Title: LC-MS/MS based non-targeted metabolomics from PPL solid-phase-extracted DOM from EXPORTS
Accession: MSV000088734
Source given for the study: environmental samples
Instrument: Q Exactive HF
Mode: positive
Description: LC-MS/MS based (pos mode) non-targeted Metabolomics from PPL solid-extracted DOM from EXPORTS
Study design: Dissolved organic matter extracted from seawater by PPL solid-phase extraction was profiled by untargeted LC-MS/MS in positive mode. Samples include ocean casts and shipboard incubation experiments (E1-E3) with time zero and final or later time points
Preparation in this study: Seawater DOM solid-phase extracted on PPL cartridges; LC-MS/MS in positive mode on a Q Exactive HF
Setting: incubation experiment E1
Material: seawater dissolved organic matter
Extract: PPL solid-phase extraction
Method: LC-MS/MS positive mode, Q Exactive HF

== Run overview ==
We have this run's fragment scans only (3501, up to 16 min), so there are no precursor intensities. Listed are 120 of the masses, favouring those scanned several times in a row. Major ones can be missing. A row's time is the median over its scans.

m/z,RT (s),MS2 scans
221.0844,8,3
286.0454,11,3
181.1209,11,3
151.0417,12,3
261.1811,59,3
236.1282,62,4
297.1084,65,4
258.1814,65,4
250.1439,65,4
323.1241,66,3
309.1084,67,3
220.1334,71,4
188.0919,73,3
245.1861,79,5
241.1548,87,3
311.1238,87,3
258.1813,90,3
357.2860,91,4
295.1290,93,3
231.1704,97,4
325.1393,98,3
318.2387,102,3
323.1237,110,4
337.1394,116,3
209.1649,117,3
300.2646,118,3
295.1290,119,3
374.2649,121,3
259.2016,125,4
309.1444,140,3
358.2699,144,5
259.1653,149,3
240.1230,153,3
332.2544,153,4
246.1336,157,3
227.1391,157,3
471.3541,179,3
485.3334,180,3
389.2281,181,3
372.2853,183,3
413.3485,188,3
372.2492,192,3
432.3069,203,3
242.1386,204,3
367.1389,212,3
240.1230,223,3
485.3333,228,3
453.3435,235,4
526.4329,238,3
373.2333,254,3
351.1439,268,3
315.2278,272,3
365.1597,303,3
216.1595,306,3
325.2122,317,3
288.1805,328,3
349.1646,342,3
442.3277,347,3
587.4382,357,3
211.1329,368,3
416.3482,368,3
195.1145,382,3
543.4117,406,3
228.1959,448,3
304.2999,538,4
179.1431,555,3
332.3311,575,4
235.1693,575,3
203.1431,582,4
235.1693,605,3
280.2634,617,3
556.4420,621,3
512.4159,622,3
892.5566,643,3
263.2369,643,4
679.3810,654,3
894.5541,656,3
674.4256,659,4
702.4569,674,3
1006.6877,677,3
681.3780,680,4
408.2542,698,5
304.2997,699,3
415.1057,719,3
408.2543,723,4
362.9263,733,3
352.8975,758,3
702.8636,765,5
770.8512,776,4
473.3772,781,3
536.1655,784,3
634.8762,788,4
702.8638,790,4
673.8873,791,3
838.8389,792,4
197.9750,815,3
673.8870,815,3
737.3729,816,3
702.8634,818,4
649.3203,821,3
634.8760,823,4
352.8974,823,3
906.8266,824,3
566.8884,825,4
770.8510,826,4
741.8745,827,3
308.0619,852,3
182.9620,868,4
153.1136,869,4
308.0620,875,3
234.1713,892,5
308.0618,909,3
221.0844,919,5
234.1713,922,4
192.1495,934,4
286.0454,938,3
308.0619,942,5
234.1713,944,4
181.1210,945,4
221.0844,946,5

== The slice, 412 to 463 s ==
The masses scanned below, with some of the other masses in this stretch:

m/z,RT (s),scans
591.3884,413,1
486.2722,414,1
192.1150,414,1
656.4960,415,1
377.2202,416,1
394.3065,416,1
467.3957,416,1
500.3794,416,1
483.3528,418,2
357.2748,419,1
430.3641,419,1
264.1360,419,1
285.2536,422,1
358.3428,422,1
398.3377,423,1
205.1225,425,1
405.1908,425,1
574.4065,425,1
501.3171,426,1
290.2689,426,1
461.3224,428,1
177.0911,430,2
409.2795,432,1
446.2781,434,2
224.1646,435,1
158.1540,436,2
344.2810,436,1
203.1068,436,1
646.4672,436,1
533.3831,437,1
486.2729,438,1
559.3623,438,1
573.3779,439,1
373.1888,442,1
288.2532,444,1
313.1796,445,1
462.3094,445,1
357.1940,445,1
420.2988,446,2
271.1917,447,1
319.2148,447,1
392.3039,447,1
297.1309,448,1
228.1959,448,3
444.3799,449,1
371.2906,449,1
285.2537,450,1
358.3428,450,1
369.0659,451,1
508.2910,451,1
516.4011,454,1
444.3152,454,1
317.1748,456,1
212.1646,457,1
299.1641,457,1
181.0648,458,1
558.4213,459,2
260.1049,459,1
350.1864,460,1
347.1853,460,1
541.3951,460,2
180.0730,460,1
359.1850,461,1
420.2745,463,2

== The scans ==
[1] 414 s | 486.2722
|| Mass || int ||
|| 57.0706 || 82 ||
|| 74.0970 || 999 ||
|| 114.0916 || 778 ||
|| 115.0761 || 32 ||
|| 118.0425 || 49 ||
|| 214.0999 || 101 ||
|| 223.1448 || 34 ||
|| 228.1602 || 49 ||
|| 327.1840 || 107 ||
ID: By mass alone: 114.0916 C6H12NO+, 74.0970 C4H12N+.

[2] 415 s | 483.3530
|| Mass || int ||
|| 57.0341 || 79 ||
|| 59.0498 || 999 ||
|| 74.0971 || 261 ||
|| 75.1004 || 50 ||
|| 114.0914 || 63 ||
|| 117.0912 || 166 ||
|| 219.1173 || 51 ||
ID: Likely PPG (8), CC(O)COC(C)COC(C)COC(C)COC(C)COC(C)COC(C)COC(C)CO or a close isomer (C24H50O9, [M+H]+).
Peaks:
m/z 117.0912 C6H13O2+
m/z 59.0498 C3H7O+
m/z 57.0341 C3H5O+
Candidates for C24H50O9 [M+H]+, with the chance of each:
PPG (8), CC(O)COC(C)COC(C)COC(C)COC(C)COC(C)COC(C)COC(C)CO: 0.42
CC(O)COC(C)COC(C)COC(C)COCC(C)OCC(C)OCC(C)OCC(C)O: 0.06
none of these: 0.52

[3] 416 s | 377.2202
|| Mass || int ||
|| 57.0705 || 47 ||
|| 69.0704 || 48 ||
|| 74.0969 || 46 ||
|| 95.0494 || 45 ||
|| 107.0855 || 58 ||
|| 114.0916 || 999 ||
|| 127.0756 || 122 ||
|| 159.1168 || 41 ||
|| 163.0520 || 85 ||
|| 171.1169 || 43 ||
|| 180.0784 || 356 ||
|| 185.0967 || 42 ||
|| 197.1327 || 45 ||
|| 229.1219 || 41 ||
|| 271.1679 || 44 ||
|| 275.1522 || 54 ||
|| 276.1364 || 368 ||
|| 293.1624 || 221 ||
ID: By mass alone: 127.0756 C7H11O2+, 114.0916 C6H12NO+, 107.0855 C8H11+.

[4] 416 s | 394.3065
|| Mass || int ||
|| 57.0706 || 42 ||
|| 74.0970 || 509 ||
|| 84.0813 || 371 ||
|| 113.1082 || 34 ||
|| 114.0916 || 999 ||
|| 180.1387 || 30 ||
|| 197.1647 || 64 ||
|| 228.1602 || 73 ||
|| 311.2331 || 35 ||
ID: Tentative formulas, best first: C22H40N3O3+ 0.78. Top candidate: [M+H]+ of C22H39N3O3. If C22H40N3O3+: fragment formulas: 228.1602 C12H22NO3+, 197.1647 C11H21N2O+, 114.0916 C6H12NO+, 84.0813 C5H10N+, 74.0970 C4H12N+, 57.0706 C4H9+.

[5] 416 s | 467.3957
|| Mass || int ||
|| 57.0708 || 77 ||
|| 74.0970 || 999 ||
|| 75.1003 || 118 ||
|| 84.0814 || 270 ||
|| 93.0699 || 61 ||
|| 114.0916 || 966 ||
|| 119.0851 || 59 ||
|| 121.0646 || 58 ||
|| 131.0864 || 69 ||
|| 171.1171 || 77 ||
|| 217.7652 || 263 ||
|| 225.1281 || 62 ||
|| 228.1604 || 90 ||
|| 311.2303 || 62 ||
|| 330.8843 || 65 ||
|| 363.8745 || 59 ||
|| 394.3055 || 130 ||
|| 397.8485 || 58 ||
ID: Tentative formulas, best first: C26H51N4O3+ 0.35. By mass alone: 171.1171 C13H15+, 114.0916 C6H12NO+, 93.0699 C7H9+, 84.0814 C5H10N+, 74.0970 C4H12N+. Often a marker: 84.0814 (lysine or pipecolate immonium); isomers are possible.

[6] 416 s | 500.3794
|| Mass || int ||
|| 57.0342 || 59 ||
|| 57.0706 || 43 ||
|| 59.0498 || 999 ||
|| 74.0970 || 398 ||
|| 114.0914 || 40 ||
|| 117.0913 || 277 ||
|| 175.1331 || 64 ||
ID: Elutes with scan 2, and the two masses fit one molecule, C24H50O9, as [M+H]+ there and [M+NH4]+ here. That would make the ion C24H54NO9+.
Peaks:
m/z 175.1331 C9H19O3+
m/z 117.0913 C6H13O2+
m/z 59.0498 C3H7O+
m/z 57.0706 C4H9+
m/z 57.0342 C3H5O+

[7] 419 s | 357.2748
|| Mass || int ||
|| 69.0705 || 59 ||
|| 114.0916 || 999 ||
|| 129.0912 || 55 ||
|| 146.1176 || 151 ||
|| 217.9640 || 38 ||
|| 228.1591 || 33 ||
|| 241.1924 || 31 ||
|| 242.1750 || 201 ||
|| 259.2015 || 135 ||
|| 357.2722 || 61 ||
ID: Likely formula C19H36N2O4 ([M+H]+, ion C19H37N2O4+). Class: Fatty Acyls.
Peaks:
m/z 357.2722 C19H37N2O4+ precursor
m/z 259.2015 C13H27N2O3+
m/z 242.1750 C13H24NO3+
m/z 146.1176 C7H16NO2+
m/z 129.0912 C7H13O2+
m/z 114.0916 C6H12NO+
m/z 69.0705 C5H9+

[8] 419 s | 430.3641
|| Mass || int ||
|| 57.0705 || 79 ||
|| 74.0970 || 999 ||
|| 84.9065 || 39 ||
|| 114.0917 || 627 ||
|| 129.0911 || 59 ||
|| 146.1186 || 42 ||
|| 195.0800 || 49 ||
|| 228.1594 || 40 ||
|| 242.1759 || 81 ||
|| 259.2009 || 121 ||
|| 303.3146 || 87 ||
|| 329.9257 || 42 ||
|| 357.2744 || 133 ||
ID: Tentative formulas, best first: C23H48N3O4+ 0.63. Top candidate: [M+H]+ of C23H47N3O4. If C23H48N3O4+: fragments: 242.1759 C13H24NO3+, 228.1594 C12H22NO3+, 146.1186 C7H16NO2+, 129.0911 C7H13O2+, 114.0917 C6H12NO+, 74.0970 C4H12N+, 57.0705 C4H9+.

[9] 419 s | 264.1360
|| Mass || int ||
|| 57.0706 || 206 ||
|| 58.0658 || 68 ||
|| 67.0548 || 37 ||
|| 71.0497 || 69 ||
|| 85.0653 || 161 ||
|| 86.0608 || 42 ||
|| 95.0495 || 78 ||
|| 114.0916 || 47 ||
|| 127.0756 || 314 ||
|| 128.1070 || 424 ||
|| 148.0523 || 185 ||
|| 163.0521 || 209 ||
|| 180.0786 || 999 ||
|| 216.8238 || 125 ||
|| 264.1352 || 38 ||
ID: By mass alone: 128.1070 C7H14NO+, 127.0756 C7H11O2+, 95.0495 C6H7O+, 85.0653 C5H9O+, 71.0497 C4H7O+.

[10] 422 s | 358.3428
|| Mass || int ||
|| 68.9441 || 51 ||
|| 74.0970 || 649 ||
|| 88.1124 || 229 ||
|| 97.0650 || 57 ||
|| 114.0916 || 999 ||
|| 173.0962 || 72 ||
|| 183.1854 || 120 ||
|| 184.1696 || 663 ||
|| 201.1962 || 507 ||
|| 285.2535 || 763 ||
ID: Best ion formula, uncertain: C20H44N3O2+. Another ion of the same compound would help confirm this.
Peaks:
m/z 285.2535 C16H33N2O2+
m/z 201.1962 C11H25N2O+
m/z 184.1696 C11H22NO+
m/z 183.1854 C11H23N2+
m/z 114.0916 C6H12NO+
m/z 97.0650 C6H9O+
m/z 88.1124 C5H14N+
m/z 74.0970 C4H12N+

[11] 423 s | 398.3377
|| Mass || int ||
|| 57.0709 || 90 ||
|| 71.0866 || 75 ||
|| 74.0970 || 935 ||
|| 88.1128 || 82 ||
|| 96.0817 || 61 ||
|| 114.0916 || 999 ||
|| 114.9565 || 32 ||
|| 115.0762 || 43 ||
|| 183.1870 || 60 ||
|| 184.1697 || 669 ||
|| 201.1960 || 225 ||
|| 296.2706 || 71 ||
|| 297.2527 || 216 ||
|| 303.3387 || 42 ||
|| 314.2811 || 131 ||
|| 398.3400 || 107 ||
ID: Likely formula C22H43N3O3 ([M+H]+, ion C22H44N3O3+). Class: Fatty Acyls. This scan alone may not settle the call.
Peaks:
m/z 398.3400 C22H44N3O3+ precursor
m/z 314.2811 C17H36N3O2+
m/z 296.2706 C17H34N3O+
m/z 201.1960 C11H25N2O+
m/z 184.1697 C11H22NO+
m/z 183.1870 C11H23N2+
m/z 115.0762 C6H11O2+
m/z 114.0916 C6H12NO+
m/z 96.0817 C6H10N+
m/z 88.1128 C5H14N+
m/z 74.0970 C4H12N+
m/z 71.0866 C5H11+
m/z 57.0709 C4H9+

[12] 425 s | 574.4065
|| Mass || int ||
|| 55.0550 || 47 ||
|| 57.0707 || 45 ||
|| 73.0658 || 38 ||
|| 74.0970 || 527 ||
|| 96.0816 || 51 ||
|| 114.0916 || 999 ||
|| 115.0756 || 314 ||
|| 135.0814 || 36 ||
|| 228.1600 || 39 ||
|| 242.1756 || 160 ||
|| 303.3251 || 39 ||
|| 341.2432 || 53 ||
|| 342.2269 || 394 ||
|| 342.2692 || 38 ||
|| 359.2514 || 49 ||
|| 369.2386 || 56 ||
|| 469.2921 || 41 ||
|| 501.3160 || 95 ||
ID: By mass alone: 115.0756 C6H11O2+, 114.0916 C6H12NO+, 74.0970 C4H12N+.

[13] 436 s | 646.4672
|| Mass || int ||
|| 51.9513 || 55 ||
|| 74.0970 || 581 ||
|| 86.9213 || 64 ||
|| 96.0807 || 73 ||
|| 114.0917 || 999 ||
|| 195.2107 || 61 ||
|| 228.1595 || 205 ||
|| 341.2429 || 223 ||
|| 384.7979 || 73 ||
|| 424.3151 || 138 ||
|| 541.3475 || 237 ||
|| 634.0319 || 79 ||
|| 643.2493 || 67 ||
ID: By mass alone: 114.0917 C6H12NO+, 96.0807 C6H10N+, 74.0970 C4H12N+.

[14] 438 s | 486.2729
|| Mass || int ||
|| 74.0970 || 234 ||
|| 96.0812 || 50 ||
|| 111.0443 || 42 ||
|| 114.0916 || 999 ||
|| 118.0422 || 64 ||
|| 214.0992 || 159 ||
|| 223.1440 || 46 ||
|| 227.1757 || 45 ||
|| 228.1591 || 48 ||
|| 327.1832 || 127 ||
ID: By mass alone: 114.0916 C6H12NO+, 96.0812 C6H10N+, 74.0970 C4H12N+.

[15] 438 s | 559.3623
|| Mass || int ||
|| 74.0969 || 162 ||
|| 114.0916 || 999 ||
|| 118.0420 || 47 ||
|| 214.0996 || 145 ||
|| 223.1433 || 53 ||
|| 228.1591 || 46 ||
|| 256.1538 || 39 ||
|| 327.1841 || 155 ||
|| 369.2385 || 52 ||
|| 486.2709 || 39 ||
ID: By mass alone: 114.0916 C6H12NO+, 74.0969 C4H12N+.

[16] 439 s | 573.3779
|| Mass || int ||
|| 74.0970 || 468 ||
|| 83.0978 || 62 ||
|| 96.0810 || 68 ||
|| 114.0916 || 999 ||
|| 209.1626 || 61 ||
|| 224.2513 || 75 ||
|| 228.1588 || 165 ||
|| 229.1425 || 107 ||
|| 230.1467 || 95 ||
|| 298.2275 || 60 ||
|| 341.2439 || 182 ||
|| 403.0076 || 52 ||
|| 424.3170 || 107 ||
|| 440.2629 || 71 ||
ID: By mass alone: 114.0916 C6H12NO+, 96.0810 C6H10N+, 74.0970 C4H12N+.

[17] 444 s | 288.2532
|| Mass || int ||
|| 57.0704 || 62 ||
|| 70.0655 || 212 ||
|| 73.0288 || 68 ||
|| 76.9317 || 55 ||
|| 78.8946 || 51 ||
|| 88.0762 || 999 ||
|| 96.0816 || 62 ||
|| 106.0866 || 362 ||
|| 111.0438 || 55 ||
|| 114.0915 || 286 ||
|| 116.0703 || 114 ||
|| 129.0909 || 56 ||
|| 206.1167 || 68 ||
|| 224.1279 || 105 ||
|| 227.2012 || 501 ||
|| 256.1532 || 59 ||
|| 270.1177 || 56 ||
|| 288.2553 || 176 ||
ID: Tentatively Lauryl diethanolamide, CCCCCCCCCCCC(=O)N(CCO)CCO or a related isomer (C16H33NO3, [M+H]+). Class: Fatty Acyls.
Peaks:
m/z 288.2553 C16H34NO3+ precursor
m/z 227.2012 C14H27O2+
m/z 129.0909 C7H13O2+
m/z 116.0703 C5H10NO2+
m/z 114.0915 C6H12NO+
m/z 111.0438 C6H7O2+
m/z 106.0866 C4H12NO2+
m/z 96.0816 C6H10N+
m/z 88.0762 C4H10NO+
m/z 73.0288 C3H5O2+
m/z 70.0655 C4H8N+
m/z 57.0704 C4H9+

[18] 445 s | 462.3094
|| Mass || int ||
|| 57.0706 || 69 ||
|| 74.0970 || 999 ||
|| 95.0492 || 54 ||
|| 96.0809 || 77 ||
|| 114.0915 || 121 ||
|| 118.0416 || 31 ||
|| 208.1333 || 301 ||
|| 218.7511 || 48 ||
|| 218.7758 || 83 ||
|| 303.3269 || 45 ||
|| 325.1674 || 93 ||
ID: By mass alone: 114.0915 C6H12NO+, 96.0809 C6H10N+, 95.0492 C6H7O+, 74.0970 C4H12N+.

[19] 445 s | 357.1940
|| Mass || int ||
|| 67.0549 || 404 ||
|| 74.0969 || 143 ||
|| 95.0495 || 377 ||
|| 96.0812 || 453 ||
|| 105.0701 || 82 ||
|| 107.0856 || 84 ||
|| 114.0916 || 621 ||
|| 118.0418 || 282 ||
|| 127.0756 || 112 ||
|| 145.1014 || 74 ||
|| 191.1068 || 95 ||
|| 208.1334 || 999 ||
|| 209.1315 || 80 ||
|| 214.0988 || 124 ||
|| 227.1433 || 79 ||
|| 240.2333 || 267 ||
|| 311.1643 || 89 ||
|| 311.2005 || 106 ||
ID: Tentative formulas, best first: C17H30N2O4P+ 0.37. By mass alone: 145.1014 C11H13+, 127.0756 C7H11O2+, 114.0916 C6H12NO+, 107.0856 C8H11+, 105.0701 C8H9+, 96.0812 C6H10N+, 95.0495 C6H7O+, 74.0969 C4H12N+.

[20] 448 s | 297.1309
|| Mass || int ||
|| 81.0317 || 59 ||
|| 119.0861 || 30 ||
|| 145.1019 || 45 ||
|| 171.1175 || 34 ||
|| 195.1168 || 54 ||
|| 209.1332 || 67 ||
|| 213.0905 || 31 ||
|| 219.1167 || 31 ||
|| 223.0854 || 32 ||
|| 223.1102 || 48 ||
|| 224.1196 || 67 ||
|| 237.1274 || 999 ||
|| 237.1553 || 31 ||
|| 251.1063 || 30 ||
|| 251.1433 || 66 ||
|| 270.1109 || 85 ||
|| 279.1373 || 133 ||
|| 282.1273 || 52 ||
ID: Tentative formulas, best first: C19H21OS+ 0.83. If C19H21OS+: assigned ions: 251.1433 C18H19O+, 237.1274 C17H17O+, 209.1332 C16H17+, 195.1168 C15H15+, 145.1019 C11H13+.

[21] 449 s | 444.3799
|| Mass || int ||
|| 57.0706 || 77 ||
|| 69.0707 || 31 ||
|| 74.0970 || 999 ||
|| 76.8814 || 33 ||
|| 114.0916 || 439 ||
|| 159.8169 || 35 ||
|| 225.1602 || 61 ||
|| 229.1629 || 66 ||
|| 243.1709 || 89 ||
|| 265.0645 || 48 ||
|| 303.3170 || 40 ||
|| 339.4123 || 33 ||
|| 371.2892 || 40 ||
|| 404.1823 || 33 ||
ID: Tentative formulas, best first: C24H50N3O4+ 0.54. Top candidate: [M+H]+ of C24H49N3O4. If C24H50N3O4+: assigned ions: 243.1709 C12H23N2O3+, 225.1602 C12H21N2O2+, 114.0916 C6H12NO+, 74.0970 C4H12N+, 57.0706 C4H9+.

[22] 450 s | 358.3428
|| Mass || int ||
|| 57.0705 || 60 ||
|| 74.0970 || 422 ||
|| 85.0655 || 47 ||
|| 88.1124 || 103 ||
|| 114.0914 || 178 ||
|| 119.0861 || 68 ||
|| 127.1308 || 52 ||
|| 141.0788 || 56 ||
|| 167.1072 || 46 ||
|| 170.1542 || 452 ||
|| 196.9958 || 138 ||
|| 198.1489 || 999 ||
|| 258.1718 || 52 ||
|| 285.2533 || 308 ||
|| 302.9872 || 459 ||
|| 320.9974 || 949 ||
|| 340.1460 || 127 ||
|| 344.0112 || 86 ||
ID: By mass alone: 170.1542 C10H20NO+, 119.0861 C9H11+, 114.0914 C6H12NO+, 88.1124 C5H14N+, 74.0970 C4H12N+, 57.0705 C4H9+.

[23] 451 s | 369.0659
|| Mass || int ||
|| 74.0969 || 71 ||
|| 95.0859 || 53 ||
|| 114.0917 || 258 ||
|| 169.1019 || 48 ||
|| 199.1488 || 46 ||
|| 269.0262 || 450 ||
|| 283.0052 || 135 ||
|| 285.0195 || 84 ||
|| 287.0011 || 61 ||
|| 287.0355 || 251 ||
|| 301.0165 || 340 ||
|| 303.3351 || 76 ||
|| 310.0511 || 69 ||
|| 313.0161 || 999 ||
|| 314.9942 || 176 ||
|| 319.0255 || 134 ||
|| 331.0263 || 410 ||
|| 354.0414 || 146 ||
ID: By mass alone: 114.0917 C6H12NO+, 95.0859 C7H11+, 74.0969 C4H12N+.

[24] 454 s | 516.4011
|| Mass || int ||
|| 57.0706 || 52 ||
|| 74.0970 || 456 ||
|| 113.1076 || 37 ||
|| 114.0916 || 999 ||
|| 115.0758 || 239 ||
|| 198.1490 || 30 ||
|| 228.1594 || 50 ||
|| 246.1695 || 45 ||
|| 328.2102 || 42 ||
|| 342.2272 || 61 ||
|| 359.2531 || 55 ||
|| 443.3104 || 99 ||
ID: Tentative formulas, best first: C27H54N3O6+ 0.23. By mass alone: 115.0758 C6H11O2+, 114.0916 C6H12NO+, 74.0970 C4H12N+.

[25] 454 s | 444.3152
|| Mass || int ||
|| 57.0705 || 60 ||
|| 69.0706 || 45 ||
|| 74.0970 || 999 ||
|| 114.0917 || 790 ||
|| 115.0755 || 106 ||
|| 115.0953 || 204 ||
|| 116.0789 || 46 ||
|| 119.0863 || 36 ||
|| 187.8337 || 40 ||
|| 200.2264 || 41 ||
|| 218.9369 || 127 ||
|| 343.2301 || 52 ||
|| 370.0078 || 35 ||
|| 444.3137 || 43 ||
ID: Tentative formulas, best first: C24H46NO4S+ 0.72. Top candidate: [M+H]+ of C24H45NO4S. If C24H46NO4S+: assigned product ions: 343.2301 C19H35O3S+, 115.0755 C6H11O2+, 114.0917 C6H12NO+, 74.0970 C4H12N+, 69.0706 C5H9+, 57.0705 C4H9+.

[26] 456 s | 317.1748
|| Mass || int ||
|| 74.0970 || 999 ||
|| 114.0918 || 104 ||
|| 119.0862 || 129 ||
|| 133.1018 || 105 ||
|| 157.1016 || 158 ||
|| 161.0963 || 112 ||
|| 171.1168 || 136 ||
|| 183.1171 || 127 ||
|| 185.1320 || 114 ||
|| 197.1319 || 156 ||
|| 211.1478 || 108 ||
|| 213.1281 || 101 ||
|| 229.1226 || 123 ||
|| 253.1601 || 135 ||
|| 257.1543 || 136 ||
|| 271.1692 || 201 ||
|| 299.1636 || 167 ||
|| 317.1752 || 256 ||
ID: Composition C19H25O4+; not identified further.
Peaks:
m/z 317.1752 C19H25O4+ precursor
m/z 271.1692 C18H23O2+
m/z 257.1543 C17H21O2+
m/z 253.1601 C18H21O+
m/z 229.1226 C15H17O2+
m/z 213.1281 C15H17O+
m/z 211.1478 C16H19+
m/z 185.1320 C14H17+
m/z 183.1171 C14H15+
m/z 171.1168 C13H15+
m/z 161.0963 C11H13O+
m/z 157.1016 C12H13+
m/z 133.1018 C10H13+
m/z 119.0862 C9H11+

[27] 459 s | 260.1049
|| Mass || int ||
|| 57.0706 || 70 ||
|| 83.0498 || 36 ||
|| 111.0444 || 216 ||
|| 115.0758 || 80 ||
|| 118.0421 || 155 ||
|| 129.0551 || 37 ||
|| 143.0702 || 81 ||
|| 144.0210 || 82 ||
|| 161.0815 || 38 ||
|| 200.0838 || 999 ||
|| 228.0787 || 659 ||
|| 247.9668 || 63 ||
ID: Tentative formulas, best first: C11H19NO4P+ 0.43. Neutral losses: CH4O to 228.0787, C2H4O2 to 200.0838. By mass alone: 143.0702 C7H11O3+, 115.0758 C6H11O2+, 111.0444 C6H7O2+.

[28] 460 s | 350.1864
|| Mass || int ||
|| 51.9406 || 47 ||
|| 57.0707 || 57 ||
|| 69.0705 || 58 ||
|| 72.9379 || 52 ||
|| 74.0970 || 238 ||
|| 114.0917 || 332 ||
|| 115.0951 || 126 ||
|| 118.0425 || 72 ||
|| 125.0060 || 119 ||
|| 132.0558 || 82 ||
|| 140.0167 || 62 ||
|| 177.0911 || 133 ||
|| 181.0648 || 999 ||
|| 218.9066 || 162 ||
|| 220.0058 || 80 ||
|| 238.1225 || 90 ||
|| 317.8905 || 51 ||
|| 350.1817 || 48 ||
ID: Likely formula C21H23N3O2 ([M+H]+, ion C21H24N3O2+).
Peaks:
m/z 238.1225 C16H16NO+
m/z 181.0648 C13H9O+
m/z 177.0911 C11H13O2+
m/z 132.0558 C7H6N3+
m/z 114.0917 C6H12NO+
m/z 74.0970 C4H12N+
m/z 69.0705 C5H9+
m/z 57.0707 C4H9+

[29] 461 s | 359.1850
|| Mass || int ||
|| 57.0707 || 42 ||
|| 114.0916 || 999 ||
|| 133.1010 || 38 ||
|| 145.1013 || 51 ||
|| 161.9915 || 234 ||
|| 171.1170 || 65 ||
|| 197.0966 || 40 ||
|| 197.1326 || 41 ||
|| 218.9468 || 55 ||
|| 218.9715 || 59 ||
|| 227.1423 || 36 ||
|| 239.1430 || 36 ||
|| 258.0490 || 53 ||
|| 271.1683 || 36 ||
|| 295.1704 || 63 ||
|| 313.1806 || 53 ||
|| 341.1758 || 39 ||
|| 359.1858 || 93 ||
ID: By mass alone: 171.1170 C13H15+, 145.1013 C11H13+, 114.0916 C6H12NO+.

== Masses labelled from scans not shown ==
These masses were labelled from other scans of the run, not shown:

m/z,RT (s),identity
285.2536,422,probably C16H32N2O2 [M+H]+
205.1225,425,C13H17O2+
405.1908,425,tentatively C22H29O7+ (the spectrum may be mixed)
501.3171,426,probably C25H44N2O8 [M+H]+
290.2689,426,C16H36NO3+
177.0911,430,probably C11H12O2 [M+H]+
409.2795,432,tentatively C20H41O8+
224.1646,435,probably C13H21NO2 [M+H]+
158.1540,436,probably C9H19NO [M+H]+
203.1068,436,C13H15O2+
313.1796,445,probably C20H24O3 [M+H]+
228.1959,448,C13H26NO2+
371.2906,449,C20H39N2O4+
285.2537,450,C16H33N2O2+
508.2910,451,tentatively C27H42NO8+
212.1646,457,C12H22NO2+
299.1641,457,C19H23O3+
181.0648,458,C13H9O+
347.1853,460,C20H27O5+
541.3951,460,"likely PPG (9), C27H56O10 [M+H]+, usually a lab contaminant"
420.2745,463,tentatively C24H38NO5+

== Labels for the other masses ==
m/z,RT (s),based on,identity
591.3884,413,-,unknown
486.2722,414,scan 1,unknown
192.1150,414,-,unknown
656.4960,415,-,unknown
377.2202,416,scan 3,unknown
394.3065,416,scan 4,unknown
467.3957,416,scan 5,unknown
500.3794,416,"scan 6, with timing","probably [M+NH4]+ of the molecule that gives 483.3528 (likely PPG (8) or an isomer), usually a lab contaminant"
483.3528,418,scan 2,"likely PPG (8) or an isomer, C24H50O9 [M+H]+, usually a lab contaminant"
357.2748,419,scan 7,probably C19H36N2O4 [M+H]+
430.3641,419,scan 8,unknown
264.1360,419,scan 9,unknown
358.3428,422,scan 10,tentatively C20H44N3O2+
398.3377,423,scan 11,probably C22H43N3O3 [M+H]+
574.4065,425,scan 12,unknown
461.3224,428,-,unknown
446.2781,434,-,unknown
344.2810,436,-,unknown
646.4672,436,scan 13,unknown
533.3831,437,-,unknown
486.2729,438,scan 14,unknown
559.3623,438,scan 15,unknown
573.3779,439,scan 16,unknown
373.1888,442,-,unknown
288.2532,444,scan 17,"tentatively Lauryl diethanolamide or an isomer, C16H33NO3 [M+H]+, usually a lab contaminant"
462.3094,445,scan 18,unknown
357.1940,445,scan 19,unknown
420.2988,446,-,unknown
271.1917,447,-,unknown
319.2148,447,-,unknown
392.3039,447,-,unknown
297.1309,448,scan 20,unknown
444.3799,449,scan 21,unknown
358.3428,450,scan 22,unknown
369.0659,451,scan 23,unknown
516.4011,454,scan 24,unknown
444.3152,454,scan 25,unknown
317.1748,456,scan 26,C19H25O4+
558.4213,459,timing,"probably [M+NH4]+ of the molecule that gives 541.3951 (likely PPG (9)), usually a lab contaminant"
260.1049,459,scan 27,unknown
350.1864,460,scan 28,probably C21H23N3O2 [M+H]+
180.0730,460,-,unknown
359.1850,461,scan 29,unknown

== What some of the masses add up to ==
- At 418 s, 2 masses probably come from one molecule, likely PPG (8) or an isomer (C24H50O9), usually a lab contaminant: 483.3528 [M+H]+ and 500.3794 [M+NH4]+.
- At 460 s, 2 masses probably come from one molecule, likely PPG (9) (C27H56O10), usually a lab contaminant: 541.3951 [M+H]+ and 558.4213 [M+NH4]+.